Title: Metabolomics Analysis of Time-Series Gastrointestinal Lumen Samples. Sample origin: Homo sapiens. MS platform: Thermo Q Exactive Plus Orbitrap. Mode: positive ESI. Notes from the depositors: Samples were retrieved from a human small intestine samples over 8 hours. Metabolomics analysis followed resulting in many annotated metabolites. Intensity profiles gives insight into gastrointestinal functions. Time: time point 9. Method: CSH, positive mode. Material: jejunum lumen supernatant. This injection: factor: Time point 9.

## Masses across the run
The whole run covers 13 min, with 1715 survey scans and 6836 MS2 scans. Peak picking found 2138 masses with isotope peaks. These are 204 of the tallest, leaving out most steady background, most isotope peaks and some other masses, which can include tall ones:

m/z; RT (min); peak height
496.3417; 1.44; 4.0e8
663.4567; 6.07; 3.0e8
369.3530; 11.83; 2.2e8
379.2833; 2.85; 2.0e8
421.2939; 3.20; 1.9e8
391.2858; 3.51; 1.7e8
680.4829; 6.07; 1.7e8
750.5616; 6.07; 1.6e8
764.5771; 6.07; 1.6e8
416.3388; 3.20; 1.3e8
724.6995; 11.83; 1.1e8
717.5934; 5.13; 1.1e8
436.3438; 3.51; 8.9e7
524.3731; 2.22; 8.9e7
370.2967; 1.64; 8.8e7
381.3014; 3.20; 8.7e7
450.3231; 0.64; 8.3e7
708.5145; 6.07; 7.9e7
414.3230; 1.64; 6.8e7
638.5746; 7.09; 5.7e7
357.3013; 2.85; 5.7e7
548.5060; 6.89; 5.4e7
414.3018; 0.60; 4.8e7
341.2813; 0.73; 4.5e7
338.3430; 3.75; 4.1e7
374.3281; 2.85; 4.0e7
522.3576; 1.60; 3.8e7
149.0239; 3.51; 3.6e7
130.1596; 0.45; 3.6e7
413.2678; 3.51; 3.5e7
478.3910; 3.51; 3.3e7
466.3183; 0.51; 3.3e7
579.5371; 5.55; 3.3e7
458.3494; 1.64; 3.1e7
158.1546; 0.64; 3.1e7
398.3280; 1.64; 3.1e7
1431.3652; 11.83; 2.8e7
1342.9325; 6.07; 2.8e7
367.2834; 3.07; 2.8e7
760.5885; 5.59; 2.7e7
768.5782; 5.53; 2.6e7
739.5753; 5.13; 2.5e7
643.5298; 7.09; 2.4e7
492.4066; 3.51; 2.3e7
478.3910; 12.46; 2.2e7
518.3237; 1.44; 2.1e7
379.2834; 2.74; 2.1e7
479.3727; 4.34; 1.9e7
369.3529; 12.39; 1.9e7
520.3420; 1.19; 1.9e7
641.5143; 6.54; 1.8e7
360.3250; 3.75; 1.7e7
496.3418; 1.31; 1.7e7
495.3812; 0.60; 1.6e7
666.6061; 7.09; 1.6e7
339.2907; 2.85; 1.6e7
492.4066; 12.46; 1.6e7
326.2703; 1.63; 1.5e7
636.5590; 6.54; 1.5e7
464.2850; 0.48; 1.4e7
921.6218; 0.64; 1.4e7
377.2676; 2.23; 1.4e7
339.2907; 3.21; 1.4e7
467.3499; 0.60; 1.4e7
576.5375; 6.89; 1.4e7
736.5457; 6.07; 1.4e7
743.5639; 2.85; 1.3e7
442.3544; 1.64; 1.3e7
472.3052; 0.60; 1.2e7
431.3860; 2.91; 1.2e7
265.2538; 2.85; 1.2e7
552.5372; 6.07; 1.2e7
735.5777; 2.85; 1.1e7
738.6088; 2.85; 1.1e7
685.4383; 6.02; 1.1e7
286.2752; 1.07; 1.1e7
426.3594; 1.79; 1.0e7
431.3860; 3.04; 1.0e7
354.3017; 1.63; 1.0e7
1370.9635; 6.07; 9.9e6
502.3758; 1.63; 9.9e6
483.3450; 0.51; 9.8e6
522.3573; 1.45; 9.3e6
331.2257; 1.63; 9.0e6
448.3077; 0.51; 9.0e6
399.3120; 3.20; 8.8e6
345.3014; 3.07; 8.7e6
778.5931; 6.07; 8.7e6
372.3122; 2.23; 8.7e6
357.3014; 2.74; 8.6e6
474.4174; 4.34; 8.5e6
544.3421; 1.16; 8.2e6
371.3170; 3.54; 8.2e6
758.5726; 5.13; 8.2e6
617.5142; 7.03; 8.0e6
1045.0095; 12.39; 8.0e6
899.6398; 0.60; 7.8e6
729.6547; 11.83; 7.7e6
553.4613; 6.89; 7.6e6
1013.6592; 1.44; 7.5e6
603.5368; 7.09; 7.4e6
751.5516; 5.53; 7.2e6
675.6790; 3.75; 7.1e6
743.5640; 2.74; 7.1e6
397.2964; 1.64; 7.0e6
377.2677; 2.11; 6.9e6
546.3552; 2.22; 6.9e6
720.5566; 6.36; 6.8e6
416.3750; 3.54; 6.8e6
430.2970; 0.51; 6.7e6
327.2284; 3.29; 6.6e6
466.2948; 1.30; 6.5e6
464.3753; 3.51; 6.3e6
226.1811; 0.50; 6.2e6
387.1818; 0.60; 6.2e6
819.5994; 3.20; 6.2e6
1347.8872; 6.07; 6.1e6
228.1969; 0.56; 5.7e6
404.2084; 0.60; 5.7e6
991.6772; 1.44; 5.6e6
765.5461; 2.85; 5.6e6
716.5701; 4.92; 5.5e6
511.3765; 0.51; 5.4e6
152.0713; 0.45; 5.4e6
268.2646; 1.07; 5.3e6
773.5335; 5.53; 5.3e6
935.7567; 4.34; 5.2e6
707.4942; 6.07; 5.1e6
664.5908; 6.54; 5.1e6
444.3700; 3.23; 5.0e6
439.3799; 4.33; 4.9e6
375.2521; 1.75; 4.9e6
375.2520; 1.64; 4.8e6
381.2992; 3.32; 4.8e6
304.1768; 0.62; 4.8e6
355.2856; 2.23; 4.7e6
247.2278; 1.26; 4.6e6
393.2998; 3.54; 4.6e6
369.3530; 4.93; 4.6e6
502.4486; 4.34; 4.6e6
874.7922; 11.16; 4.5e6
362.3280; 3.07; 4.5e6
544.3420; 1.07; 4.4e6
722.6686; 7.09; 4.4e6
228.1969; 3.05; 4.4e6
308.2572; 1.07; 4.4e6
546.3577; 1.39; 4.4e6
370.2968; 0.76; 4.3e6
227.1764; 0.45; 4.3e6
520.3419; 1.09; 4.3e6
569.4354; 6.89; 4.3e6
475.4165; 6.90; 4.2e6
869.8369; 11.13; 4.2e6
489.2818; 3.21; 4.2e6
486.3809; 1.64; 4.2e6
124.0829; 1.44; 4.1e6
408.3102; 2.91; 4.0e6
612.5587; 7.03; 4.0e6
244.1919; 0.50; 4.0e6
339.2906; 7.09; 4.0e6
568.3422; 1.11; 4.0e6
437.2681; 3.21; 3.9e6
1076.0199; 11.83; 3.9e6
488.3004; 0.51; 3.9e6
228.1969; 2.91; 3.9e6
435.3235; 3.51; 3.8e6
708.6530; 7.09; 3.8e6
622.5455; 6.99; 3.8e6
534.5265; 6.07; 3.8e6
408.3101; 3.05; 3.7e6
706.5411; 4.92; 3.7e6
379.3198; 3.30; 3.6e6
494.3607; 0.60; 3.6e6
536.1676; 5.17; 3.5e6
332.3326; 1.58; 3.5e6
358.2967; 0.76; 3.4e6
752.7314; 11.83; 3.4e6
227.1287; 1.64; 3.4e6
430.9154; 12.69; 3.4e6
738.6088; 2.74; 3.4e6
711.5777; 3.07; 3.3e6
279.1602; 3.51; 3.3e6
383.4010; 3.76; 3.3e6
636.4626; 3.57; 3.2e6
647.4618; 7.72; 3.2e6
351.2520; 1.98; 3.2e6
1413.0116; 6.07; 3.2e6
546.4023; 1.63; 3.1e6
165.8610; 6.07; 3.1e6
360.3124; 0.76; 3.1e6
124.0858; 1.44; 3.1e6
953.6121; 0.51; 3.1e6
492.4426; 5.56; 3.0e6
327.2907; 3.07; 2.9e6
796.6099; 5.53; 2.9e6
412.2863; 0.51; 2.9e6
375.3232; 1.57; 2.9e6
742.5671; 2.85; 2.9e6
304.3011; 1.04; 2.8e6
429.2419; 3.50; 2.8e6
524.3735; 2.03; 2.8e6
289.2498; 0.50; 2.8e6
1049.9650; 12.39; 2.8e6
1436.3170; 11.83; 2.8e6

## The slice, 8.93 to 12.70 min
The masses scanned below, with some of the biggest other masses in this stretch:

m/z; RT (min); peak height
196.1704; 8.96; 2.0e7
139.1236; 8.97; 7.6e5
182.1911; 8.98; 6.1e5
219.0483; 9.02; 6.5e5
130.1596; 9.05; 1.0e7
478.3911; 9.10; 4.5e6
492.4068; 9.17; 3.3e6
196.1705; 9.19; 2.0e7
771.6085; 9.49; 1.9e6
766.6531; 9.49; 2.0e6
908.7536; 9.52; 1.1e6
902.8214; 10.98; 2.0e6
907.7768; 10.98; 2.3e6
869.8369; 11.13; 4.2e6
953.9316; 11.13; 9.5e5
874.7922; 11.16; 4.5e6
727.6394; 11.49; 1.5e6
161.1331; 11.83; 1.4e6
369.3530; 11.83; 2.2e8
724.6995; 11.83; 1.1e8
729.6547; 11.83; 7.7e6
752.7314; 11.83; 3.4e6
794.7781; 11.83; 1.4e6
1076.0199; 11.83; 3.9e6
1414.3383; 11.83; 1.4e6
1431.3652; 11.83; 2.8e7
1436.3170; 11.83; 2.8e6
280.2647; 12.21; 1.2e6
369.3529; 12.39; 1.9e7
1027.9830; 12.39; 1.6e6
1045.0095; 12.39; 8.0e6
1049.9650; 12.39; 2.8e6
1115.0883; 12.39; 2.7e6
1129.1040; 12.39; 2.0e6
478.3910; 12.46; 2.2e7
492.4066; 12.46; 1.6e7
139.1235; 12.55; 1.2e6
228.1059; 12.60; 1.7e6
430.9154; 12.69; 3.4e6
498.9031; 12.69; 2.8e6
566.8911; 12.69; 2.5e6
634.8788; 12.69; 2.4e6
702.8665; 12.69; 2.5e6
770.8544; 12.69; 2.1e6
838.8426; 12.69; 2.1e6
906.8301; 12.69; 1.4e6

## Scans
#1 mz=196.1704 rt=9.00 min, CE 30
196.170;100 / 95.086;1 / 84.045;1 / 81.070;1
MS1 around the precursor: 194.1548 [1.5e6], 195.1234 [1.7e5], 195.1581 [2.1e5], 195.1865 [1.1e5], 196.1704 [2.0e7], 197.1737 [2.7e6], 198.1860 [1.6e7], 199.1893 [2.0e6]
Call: The ion is C12H22NO+.
Annotated peaks: 196.170 C12H22NO+ (precursor) | 95.086 C7H11+ | 84.045 C4H6NO+ | 81.070 C6H9+

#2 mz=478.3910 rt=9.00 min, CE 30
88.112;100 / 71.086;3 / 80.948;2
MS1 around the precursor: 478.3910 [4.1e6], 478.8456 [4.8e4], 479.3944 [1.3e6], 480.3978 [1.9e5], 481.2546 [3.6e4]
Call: The ion is C29H52NO4+. Class: Steroids and steroid derivatives.
Annotated peaks: 88.112 C5H14N+

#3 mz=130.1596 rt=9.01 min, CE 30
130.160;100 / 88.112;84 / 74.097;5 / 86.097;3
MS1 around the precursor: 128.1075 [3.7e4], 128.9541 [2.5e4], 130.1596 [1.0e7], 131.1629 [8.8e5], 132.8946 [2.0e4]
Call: The ion is C8H20N+. Class: Organonitrogen compounds.
Annotated peaks: 130.160 C8H20N+ (precursor) | 88.112 C5H14N+ | 74.097 C4H12N+

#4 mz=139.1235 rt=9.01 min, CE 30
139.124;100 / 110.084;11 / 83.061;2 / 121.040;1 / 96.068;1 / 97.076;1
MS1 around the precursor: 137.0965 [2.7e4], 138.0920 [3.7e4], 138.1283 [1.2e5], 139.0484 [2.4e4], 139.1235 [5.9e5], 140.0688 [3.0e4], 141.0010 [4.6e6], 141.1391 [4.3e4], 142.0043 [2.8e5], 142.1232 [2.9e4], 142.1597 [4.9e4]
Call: The ion is C8H15N2+.
Annotated peaks: 139.124 C8H15N2+ (precursor) | 97.076 C5H9N2+ | 83.061 C4H7N2+

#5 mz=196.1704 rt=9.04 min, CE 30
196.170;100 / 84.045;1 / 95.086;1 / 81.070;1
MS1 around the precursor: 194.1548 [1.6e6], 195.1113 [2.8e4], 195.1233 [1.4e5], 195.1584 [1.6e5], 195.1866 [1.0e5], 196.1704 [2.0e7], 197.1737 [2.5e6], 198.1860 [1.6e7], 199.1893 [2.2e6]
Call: The ion is C12H22NO+.
Annotated peaks: 196.170 C12H22NO+ (precursor) | 95.086 C7H11+ | 84.045 C4H6NO+ | 81.070 C6H9+

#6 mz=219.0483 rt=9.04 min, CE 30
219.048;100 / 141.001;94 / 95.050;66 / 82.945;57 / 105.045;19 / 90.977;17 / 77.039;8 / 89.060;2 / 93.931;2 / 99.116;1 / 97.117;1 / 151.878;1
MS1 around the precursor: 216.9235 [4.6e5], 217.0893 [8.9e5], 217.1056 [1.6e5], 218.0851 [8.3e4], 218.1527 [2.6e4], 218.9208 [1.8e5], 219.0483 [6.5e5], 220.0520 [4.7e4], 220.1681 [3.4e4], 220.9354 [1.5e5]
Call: C12H10O2S, seen as [M+H]+; assigned to Diphenylsulfone, O=S(=O)(c1ccccc1)c1ccccc1. Class: Benzene and substituted derivatives.
Annotated peaks: 219.048 C12H11O2S+ (precursor) | 141.001 C6H5O2S+ | 95.050 C6H7O+ | 77.039 C6H5+ phenyl
Ranked candidates for C12H10O2S [M+H]+: Diphenylsulfone, O=S(=O)(c1ccccc1)c1ccccc1 0.91 | not listed 0.09

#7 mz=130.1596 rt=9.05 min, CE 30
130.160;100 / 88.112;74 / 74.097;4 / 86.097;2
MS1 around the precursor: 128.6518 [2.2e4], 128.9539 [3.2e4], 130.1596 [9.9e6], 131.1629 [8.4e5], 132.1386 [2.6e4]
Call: The ion is C8H20N+. Class: Organonitrogen compounds.
Annotated peaks: 130.160 C8H20N+ (precursor) | 88.112 C5H14N+ | 74.097 C4H12N+

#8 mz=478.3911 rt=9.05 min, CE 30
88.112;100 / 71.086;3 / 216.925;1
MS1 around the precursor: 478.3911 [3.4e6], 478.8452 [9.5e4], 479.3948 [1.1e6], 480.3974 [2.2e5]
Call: The ion is C29H52NO4+. Class: Steroids and steroid derivatives.
Annotated peaks: 88.112 C5H14N+

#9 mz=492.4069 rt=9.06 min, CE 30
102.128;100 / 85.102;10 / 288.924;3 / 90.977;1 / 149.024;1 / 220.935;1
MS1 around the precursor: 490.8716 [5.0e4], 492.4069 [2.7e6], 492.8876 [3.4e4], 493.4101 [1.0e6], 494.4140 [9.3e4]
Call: Best ion formula, uncertain: C30H54NO4+.
Annotated peaks: 85.102 C6H13+

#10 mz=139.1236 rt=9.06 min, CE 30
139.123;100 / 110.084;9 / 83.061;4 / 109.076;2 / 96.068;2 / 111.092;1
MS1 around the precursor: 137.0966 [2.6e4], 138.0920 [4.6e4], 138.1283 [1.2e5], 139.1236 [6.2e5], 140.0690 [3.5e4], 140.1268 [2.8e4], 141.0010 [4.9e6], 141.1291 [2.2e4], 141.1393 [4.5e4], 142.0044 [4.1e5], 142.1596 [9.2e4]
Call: The ion is C8H15N2+.
Annotated peaks: 139.123 C8H15N2+ (precursor) | 111.092 C6H11N2+ | 109.076 C6H9N2+ | 83.061 C4H7N2+
Ranked candidates: C4mim, CCCCn1cc[n+](C)c1 as [M]+ 0.20 | 5-butan-2-yl-2-methyl-1H-imidazole, CCC(C)c1cnc(C)[nH]1 as [M+H]+ 0.09 | 5-butan-2-yl-1-methylimidazole, CCC(C)c1cncn1C as [M+H]+ 0.05 | not listed 0.66

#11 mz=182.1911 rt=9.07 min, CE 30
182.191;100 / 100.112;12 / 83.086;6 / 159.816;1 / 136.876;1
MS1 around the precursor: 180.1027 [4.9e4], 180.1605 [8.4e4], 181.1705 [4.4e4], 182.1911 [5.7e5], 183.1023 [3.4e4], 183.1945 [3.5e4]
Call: The ion is C12H24N+.
Annotated peaks: 182.191 C12H24N+ (precursor) | 100.112 C6H14N+ | 83.086 C6H11+

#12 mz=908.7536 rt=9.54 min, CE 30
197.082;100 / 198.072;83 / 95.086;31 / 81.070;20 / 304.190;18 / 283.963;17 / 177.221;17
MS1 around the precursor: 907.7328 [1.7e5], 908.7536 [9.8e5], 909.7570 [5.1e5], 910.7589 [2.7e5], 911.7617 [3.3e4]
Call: Low-mass fragments fit 95.086 C7H11+, 81.070 C6H9+.

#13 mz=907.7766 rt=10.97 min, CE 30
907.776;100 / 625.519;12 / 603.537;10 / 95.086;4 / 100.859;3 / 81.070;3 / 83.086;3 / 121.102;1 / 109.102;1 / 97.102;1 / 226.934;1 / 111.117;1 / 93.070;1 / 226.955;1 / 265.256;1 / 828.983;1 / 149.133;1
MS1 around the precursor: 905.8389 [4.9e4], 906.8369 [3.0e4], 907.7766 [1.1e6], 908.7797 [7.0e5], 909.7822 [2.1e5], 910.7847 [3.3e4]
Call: Likely formula C57H104O6 ([M+Na]+, ion C57H104NaO6+). Class: Glycerolipids.
Annotated peaks: 907.776 C57H104NaO6+ (precursor) | 625.519 C39H70NaO4+ | 603.537 C39H71O4+ | 149.133 C11H17+ | 121.102 C9H13+ | 111.117 C8H15+ | 109.102 C8H13+ | 97.102 C7H13+ | 95.086 C7H11+ | 93.070 C7H9+ | 83.086 C6H11+ | 81.070 C6H9+

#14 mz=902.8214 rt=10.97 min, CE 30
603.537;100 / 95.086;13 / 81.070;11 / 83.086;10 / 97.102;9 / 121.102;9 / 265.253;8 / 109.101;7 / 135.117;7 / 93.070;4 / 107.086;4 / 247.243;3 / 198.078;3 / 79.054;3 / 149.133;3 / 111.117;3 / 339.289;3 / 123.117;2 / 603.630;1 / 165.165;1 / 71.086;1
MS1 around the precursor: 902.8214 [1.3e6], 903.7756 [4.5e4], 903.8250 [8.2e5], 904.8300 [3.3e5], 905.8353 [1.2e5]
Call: Appears at about the same time as scan 13, and together they fit one molecule, C57H104O6, as [M+Na]+ there and [M+NH4]+ here. triacylglycerol; TG 54:3; C57H104O6; [M+NH4]+.
Annotated peaks: 603.537 C39H71O4+ | 265.253 C18H33O+ | 135.117 C10H15+ | 121.102 C9H13+ | 109.101 C8H13+ | 97.102 C7H13+ | 95.086 C7H11+ | 83.086 C6H11+ | 81.070 C6H9+

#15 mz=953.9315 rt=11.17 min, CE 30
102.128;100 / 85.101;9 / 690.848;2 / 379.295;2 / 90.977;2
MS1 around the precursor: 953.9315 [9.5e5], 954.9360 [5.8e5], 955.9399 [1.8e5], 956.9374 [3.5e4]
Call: Low-mass fragments fit 102.128 C6H16N+, 85.101 C6H13+.

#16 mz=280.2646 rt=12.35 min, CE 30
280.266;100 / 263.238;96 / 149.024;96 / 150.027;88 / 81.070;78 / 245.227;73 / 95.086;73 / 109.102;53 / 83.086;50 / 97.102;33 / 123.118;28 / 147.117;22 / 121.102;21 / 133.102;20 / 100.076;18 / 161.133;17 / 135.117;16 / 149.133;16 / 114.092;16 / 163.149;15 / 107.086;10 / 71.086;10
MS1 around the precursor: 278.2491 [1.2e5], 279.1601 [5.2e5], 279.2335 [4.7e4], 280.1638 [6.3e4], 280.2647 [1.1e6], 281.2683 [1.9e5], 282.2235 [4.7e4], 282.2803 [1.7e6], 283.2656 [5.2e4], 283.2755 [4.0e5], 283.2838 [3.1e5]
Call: Tentatively the lipid FA 18:2 amide (C18H33NO, [M+H]+).
Annotated peaks: 280.266 C18H34NO+ (precursor) | 263.238 C18H31O+ | 245.227 C18H29+ | 163.149 C12H19+ | 149.133 C11H17+ | 147.117 C11H15+ | 135.117 C10H15+ | 133.102 C10H13+ | 123.118 C9H15+ | 121.102 C9H13+ | 114.092 C6H12NO+ | 109.102 C8H13+ | 107.086 C8H11+ | 100.076 C5H10NO+ | 97.102 C7H13+ | 95.086 C7H11+ | 83.086 C6H11+ | 81.070 C6H9+ | 71.086 C5H11+

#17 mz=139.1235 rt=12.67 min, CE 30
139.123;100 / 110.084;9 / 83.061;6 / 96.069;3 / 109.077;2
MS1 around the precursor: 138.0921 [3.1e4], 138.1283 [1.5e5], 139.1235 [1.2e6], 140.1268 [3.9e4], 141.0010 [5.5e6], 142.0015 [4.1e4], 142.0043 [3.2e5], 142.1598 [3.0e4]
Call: The ion is C8H15N2+.
Annotated peaks: 139.123 C8H15N2+ (precursor) | 109.077 C6H9N2+ | 83.061 C4H7N2+
Ranked candidates: C4mim, CCCCn1cc[n+](C)c1 as [M]+ 0.20 | 5-butan-2-yl-2-methyl-1H-imidazole, CCC(C)c1cnc(C)[nH]1 as [M+H]+ 0.09 | 5-butan-2-yl-1-methylimidazole, CCC(C)c1cncn1C as [M+H]+ 0.05 | not listed 0.66

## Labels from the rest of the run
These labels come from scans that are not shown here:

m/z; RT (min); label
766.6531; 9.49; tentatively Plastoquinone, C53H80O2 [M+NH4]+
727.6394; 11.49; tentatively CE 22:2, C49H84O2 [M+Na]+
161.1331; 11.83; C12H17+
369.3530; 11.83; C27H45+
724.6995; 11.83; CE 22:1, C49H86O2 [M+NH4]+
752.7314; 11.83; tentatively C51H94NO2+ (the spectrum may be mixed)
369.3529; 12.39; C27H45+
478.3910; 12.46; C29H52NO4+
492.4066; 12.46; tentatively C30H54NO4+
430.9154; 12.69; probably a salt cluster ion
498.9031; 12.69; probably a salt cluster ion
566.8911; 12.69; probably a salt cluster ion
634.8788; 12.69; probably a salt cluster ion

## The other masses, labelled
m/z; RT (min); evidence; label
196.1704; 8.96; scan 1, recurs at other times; C12H22NO+ (perhaps background, or a peak's tail)
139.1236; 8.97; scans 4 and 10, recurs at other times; C8H15N2+ (perhaps background, or a peak's tail)
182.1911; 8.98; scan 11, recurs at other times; C12H24N+ (perhaps background, or a peak's tail)
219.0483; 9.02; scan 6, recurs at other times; Diphenylsulfone, C12H10O2S [M+H]+, usually a lab contaminant (perhaps background, or a peak's tail)
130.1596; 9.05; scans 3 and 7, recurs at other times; C8H20N+ (perhaps background, or a peak's tail)
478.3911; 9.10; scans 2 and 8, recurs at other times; C29H52NO4+ (perhaps background, or a peak's tail)
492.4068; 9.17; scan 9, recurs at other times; tentatively C30H54NO4+ (perhaps background, or a peak's tail)
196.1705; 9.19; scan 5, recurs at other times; C12H22NO+ (perhaps background, or a peak's tail)
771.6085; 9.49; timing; probably [M+Na]+ of the molecule that gives 766.6531 (tentatively Plastoquinone)
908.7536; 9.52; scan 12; no label
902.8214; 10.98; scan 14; TG 54:3, C57H104O6 [M+NH4]+
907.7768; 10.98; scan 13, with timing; probably [M+Na]+ of the molecule that gives 902.8214 (TG 54:3)
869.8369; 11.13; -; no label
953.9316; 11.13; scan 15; no label
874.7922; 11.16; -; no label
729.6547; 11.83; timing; probably [M+Na]+ of the molecule that gives 724.6995 (CE 22:1)
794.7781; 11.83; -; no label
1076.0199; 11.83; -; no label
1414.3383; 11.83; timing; probably [2M+H]+ of the molecule that gives 724.6995 (CE 22:1)
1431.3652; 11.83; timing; probably [2M+NH4]+ of the molecule that gives 724.6995 (CE 22:1)
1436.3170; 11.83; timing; probably [2M+Na]+ of the molecule that gives 724.6995 (CE 22:1)
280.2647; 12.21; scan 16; tentatively FA 18:2 amide, C18H33NO [M+H]+
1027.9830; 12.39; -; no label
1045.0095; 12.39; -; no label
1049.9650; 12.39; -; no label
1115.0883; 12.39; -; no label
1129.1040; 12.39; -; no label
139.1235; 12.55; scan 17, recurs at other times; C8H15N2+ (perhaps background, or a peak's tail)
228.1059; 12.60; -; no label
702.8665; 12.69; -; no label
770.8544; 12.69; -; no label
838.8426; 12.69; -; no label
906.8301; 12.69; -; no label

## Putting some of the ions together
- At 9.49 min, 2 masses probably come from one molecule, tentatively Plastoquinone (C53H80O2): 766.6531 [M+NH4]+ and 771.6085 [M+Na]+.
- At 10.98 min, 2 masses probably come from one molecule, TG 54:3 (C57H104O6): 902.8214 [M+NH4]+ and 907.7768 [M+Na]+.
- At 11.83 min, 5 masses probably come from one molecule, CE 22:1 (C49H86O2): 724.6995 [M+NH4]+, 729.6547 [M+Na]+, 1414.3383 [2M+H]+, 1436.3170 [2M+Na]+ and 1431.3652 [2M+NH4]+.